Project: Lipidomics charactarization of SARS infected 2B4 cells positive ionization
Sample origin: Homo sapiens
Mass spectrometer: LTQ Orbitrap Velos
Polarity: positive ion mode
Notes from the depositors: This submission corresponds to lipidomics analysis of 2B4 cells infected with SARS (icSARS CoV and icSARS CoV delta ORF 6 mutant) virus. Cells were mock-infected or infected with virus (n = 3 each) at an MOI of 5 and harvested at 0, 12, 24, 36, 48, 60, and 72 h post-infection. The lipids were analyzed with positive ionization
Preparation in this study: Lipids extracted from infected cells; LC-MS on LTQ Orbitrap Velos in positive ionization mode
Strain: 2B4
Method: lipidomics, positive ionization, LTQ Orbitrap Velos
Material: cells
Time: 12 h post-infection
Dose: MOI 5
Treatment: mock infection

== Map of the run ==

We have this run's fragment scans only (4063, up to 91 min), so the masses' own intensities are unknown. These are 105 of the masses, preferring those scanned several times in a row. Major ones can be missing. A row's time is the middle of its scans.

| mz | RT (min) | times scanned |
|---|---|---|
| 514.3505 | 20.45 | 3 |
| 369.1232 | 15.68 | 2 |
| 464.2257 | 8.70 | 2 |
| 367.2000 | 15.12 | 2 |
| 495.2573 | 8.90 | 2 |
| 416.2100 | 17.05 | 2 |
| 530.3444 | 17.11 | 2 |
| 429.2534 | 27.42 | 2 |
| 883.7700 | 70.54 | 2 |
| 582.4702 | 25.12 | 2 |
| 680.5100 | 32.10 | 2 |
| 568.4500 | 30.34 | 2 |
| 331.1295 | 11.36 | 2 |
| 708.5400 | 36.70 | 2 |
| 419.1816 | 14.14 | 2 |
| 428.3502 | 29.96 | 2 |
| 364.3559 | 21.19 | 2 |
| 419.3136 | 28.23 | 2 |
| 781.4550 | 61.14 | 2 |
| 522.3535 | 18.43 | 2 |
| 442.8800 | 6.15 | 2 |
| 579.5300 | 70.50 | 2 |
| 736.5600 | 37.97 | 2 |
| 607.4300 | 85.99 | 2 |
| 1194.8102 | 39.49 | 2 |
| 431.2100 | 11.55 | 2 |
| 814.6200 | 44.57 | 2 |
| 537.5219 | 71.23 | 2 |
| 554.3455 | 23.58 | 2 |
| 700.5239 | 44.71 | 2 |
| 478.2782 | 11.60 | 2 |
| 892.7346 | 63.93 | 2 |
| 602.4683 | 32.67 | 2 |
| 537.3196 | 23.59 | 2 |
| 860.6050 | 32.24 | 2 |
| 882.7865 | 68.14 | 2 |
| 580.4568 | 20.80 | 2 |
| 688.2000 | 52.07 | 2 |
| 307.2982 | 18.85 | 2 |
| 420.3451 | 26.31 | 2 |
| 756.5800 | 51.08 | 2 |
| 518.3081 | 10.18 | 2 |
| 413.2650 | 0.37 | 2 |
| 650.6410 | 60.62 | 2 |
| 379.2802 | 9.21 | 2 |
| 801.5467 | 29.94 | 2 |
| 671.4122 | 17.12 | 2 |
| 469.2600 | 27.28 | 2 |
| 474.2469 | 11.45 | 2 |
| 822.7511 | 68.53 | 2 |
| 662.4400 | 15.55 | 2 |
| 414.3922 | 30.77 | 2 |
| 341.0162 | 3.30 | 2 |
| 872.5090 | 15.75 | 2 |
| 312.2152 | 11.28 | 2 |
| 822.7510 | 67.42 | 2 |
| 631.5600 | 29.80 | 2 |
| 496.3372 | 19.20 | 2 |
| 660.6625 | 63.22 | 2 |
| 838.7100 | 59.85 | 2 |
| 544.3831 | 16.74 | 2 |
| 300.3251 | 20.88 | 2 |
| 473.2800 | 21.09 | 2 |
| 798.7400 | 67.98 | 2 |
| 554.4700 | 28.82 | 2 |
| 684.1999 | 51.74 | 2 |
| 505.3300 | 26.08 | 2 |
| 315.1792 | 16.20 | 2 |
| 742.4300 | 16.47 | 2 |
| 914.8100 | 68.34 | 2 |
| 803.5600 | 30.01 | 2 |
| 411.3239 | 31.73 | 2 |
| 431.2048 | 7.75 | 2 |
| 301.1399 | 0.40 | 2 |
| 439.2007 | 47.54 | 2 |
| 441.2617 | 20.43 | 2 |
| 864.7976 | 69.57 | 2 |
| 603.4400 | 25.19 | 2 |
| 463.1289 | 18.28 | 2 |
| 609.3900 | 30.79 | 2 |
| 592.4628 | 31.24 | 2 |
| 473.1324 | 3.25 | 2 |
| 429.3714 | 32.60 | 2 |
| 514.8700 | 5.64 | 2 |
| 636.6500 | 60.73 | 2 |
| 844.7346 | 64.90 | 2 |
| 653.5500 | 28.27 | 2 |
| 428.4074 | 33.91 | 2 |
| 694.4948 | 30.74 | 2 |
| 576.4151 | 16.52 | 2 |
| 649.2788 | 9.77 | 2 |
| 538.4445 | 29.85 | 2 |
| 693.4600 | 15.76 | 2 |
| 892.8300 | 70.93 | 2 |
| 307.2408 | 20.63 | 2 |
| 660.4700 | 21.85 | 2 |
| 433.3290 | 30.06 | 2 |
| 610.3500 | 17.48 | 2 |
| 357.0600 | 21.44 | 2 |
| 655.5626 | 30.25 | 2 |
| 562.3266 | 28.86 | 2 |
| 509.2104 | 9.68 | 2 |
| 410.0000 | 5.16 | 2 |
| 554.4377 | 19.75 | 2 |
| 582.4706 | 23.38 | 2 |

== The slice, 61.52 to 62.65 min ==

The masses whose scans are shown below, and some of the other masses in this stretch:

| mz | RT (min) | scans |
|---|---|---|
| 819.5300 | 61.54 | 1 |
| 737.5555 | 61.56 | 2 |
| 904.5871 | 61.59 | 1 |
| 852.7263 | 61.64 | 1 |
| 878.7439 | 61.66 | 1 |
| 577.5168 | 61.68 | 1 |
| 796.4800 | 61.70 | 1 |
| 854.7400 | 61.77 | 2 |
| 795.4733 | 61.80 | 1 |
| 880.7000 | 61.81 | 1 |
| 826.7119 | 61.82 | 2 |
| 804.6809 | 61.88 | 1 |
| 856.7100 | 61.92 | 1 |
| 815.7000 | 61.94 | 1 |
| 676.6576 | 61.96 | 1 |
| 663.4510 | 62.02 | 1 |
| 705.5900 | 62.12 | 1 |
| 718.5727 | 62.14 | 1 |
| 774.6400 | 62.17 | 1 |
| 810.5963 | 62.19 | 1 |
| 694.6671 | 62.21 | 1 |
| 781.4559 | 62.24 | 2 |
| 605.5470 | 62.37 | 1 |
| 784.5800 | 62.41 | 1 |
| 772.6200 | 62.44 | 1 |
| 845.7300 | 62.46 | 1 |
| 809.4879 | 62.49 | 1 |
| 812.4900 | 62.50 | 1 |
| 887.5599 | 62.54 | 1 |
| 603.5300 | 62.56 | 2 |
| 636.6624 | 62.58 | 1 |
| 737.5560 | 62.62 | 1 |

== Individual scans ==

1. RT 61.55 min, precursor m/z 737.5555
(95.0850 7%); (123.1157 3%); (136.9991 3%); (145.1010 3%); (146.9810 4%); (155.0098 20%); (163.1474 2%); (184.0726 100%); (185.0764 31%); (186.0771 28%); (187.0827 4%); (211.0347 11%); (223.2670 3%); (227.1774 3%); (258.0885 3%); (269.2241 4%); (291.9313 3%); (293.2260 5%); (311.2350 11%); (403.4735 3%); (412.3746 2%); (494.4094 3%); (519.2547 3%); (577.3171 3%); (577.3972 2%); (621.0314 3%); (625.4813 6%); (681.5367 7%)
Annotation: Likely the lipid SM 37:5;O2 (C42H77N2O6P, [M+H]+). (p = 0.75)

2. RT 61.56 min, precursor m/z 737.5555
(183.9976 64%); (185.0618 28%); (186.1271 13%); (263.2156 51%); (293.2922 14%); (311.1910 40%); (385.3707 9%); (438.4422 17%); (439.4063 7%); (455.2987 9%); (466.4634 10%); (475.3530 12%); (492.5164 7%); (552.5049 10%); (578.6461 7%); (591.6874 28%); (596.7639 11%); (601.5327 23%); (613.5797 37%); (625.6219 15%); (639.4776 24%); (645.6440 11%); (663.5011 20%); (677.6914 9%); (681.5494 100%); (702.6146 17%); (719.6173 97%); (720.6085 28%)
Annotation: Tentative composition C42H78N2O6P+. A better scan would help confirm this.

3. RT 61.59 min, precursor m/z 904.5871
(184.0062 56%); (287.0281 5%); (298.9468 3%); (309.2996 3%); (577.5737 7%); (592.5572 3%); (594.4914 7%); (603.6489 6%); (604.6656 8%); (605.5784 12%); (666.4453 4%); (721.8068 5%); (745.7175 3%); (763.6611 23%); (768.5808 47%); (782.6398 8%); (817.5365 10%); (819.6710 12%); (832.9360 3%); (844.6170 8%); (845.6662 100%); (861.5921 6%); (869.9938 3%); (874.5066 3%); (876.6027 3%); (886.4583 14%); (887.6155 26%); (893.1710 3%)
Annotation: Tentative composition C47H87NO13P+. Much of the strong signal is not assigned to this ion.

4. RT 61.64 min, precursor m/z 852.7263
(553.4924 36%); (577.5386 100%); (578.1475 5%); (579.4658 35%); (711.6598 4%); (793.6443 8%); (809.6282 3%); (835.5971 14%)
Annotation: Tentative composition C51H98NO8+. A better scan would help confirm this. (p = 0.89)

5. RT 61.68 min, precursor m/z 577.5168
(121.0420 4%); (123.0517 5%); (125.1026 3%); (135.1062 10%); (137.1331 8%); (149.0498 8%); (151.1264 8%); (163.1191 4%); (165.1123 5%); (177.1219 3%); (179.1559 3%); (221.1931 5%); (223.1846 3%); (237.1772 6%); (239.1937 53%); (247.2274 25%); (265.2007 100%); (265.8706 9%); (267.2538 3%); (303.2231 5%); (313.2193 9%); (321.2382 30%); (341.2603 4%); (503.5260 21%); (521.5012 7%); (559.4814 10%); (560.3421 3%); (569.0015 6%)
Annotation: Ion formula C37H69O4+; adduct and structure open. A better scan would help confirm this.

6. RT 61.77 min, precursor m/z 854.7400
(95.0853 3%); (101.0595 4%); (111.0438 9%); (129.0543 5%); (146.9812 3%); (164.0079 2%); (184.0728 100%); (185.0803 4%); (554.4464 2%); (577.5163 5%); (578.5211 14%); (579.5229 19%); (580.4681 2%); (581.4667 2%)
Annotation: By mass alone: 129.0543 C6H9O3+, 111.0438 C6H7O2+.

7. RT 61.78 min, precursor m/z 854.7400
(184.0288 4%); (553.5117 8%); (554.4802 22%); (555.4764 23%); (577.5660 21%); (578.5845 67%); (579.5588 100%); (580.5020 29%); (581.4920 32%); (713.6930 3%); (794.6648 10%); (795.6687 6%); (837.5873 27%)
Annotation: Ion formula C51H100NO8+; adduct and structure open. A better scan would help confirm this. (p = 0.93)

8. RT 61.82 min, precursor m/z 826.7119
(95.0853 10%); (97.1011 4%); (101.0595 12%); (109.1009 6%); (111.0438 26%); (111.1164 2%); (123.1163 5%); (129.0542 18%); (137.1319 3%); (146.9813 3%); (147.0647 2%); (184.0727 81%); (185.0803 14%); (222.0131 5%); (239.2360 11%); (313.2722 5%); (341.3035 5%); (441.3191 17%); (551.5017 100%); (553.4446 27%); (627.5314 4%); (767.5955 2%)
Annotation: By mass alone: 129.0542 C6H9O3+, 111.0438 C6H7O2+, 109.1009 C8H13+, 101.0595 C5H9O2+, 95.0853 C7H11+.

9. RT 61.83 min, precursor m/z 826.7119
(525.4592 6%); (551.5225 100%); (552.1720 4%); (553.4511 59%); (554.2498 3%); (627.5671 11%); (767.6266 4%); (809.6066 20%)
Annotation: Ion formula C49H96NO8+; adduct and structure open. A better scan would help confirm this.

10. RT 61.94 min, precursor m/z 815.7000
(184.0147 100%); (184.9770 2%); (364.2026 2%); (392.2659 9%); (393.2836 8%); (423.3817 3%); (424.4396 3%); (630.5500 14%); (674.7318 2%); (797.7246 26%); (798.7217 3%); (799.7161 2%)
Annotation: A weak lead: SM 42:1;O2, C47H95N2O6P, [M+H]+. A better scan would help confirm this. (p = 0.55)

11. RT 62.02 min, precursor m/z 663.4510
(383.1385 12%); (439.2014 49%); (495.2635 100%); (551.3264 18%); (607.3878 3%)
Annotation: Peaks explained: 551.3264 C34H48O4P+, 495.2635 C30H40O4P+, 439.2014 C26H32O4P+. [M+H]+ of C42H63O4P; probably Tris(2,4-di-tert-butylphenyl)phosphate, CC(C)(C)c1ccc(OP(=O)(Oc2ccc(C(C)(C)C)cc2C(C)(C)C)Oc2ccc(C(C)(C)C)cc2C(C)(C)C)c(C(C)(C)C)c1 or a near isomer. (p = 0.83). Likely class: Organic phosphoric acids and derivatives.
Structure candidates for C42H63O4P [M+H]+, most likely first:
- Tris(2,4-di-tert-butylphenyl)phosphate, CC(C)(C)c1ccc(OP(=O)(Oc2ccc(C(C)(C)C)cc2C(C)(C)C)Oc2ccc(C(C)(C)C)cc2C(C)(C)C)c(C(C)(C)C)c1 (43%)
- tris(3,5-ditert-butylphenyl) phosphate, CC(C)(C)c1cc(OP(=O)(Oc2cc(C(C)(C)C)cc(C(C)(C)C)c2)Oc2cc(C(C)(C)C)cc(C(C)(C)C)c2)cc(C(C)(C)C)c1 (3%)
- not listed (54%)

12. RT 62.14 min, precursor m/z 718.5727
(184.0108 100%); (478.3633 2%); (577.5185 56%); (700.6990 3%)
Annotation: Tentative composition C40H81NO7P+. A better scan would help confirm this. Much of the strong signal is not assigned to this ion.

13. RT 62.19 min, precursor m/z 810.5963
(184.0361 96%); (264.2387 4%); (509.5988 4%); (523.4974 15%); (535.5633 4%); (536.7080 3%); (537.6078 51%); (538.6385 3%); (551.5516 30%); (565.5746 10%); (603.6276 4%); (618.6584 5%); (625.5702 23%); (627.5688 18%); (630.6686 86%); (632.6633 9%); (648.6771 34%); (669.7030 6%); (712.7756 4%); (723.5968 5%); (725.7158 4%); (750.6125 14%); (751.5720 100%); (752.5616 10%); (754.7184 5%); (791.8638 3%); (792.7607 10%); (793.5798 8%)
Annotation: Tentative composition C46H85NO8P+.

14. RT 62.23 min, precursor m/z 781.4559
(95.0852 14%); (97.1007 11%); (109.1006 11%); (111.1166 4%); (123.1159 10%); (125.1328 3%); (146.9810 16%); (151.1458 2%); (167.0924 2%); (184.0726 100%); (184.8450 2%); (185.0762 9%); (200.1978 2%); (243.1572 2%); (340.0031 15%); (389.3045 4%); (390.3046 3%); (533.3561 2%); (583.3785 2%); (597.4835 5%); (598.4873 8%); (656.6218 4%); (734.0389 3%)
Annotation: By mass alone: 123.1159 C9H15+, 109.1006 C8H13+, 97.1007 C7H13+, 95.0852 C7H11+.

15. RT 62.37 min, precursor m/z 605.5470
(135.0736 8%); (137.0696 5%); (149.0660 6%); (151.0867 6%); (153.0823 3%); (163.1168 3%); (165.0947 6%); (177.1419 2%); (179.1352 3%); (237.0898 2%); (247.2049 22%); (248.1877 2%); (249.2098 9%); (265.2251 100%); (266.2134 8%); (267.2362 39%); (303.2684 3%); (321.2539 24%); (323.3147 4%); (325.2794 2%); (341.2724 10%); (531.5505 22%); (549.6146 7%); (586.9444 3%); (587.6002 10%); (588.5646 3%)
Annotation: Ion formula C39H73O4+; adduct and structure open. A better scan would help confirm this.

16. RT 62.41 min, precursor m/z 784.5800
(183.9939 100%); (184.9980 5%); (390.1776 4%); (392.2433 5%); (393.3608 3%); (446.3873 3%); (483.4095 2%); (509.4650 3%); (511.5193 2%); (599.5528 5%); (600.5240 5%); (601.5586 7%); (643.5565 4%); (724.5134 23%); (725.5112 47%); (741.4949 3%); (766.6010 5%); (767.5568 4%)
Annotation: Likely formula C44H82NO8P ([M+H]+, ion C44H83NO8P+). (p = 0.82) Likely class: Glycerophospholipids. A better scan would help confirm this.

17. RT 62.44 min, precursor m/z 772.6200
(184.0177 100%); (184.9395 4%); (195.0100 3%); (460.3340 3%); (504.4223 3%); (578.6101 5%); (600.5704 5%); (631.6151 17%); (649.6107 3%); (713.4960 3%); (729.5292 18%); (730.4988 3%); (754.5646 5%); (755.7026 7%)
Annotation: Tentative composition C44H87NO7P+. A better scan would help confirm this. Much of the strong signal is not assigned to this ion.

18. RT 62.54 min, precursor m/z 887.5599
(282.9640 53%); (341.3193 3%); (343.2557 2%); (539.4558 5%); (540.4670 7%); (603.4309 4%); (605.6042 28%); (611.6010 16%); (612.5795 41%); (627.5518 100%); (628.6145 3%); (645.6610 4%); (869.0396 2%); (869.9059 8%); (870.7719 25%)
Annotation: Likely formula C45H85O13P ([M+Na]+, ion C45H85NaO13P+). A better scan would help confirm this. (p = 0.73)

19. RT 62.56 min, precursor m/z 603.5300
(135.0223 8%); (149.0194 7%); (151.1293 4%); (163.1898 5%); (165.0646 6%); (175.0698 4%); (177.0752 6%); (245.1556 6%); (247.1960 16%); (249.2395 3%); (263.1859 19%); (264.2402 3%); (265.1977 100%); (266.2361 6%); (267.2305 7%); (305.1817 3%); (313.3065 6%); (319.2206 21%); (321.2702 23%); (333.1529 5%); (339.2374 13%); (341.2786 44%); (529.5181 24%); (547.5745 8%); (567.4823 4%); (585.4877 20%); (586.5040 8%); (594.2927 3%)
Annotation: Ion formula C39H71O4+; adduct and structure open. A better scan would help confirm this.

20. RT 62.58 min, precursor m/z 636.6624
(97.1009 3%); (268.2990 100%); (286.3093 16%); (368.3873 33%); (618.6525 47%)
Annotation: Neutral losses: H2O to 618.6525. [M+H]+ of C42H85NO2; a weak lead is N-[(2S,3R)-3-hydroxyoctadecan-2-yl]tetracosanamide, CCCCCCCCCCCCCCCCCCCCCCCC(=O)NC(C)C(O)CCCCCCCCCCCCCCC or something close to it. (p = 0.53)

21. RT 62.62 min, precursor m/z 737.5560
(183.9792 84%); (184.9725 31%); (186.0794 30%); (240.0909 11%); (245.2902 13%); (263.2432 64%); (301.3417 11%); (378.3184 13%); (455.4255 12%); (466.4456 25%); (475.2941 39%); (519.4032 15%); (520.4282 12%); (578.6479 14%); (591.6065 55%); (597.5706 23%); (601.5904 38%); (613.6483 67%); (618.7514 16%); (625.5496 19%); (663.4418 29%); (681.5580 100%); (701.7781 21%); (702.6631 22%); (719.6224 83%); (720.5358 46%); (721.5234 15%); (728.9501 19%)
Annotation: Tentative composition C42H78N2O6P+. A better scan would help confirm this.

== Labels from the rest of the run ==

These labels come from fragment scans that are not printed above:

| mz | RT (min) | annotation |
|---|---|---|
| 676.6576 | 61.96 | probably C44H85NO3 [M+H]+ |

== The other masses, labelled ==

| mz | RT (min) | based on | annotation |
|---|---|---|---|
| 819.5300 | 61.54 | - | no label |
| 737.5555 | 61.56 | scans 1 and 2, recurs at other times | likely SM 37:5;O2, C42H77N2O6P [M+H]+ (perhaps background, or a peak's tail) |
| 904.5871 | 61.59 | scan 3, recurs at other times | tentatively C47H87NO13P+ (the spectrum may be mixed) (perhaps background, or a peak's tail) |
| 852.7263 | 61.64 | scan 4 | tentatively C51H98NO8+ |
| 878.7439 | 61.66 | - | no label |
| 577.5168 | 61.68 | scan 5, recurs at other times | probably C37H69O4+ (perhaps background, or a peak's tail) |
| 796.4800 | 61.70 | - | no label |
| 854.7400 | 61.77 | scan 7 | probably C51H100NO8+ |
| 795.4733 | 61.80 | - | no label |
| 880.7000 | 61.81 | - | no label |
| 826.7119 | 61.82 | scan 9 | probably C49H96NO8+ |
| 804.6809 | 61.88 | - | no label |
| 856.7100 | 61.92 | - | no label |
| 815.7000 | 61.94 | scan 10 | tentatively SM 42:1;O2, C47H95N2O6P [M+H]+ |
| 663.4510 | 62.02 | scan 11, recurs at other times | likely Tris(2,4-di-tert-butylphenyl)phosphate or an isomer, C42H63O4P [M+H]+, usually a lab contaminant (perhaps background, or a peak's tail) |
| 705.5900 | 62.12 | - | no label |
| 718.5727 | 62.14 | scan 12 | tentatively C40H81NO7P+ (the spectrum may be mixed) |
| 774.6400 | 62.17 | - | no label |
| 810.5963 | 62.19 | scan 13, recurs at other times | tentatively C46H85NO8P+ (perhaps background, or a peak's tail) |
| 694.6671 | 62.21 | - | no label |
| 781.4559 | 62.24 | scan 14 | no label |
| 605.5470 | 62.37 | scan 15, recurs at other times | probably C39H73O4+ (perhaps background, or a peak's tail) |
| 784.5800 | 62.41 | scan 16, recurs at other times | probably C44H82NO8P [M+H]+ (perhaps background, or a peak's tail) |
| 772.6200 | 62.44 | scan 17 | tentatively C44H87NO7P+ (the spectrum may be mixed) |
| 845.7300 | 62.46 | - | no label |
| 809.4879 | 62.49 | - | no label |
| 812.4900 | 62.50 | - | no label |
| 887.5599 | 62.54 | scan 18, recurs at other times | probably C45H85O13P [M+Na]+ (perhaps background, or a peak's tail) |
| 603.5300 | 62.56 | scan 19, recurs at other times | probably C39H71O4+ (perhaps background, or a peak's tail) |
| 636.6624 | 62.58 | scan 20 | tentatively N-[(2S,3R)-3-hydroxyoctadecan-2-yl]tetracosanamide or an isomer, C42H85NO2 [M+H]+ |
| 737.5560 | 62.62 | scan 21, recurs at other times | tentatively C42H78N2O6P+ (perhaps background, or a peak's tail) |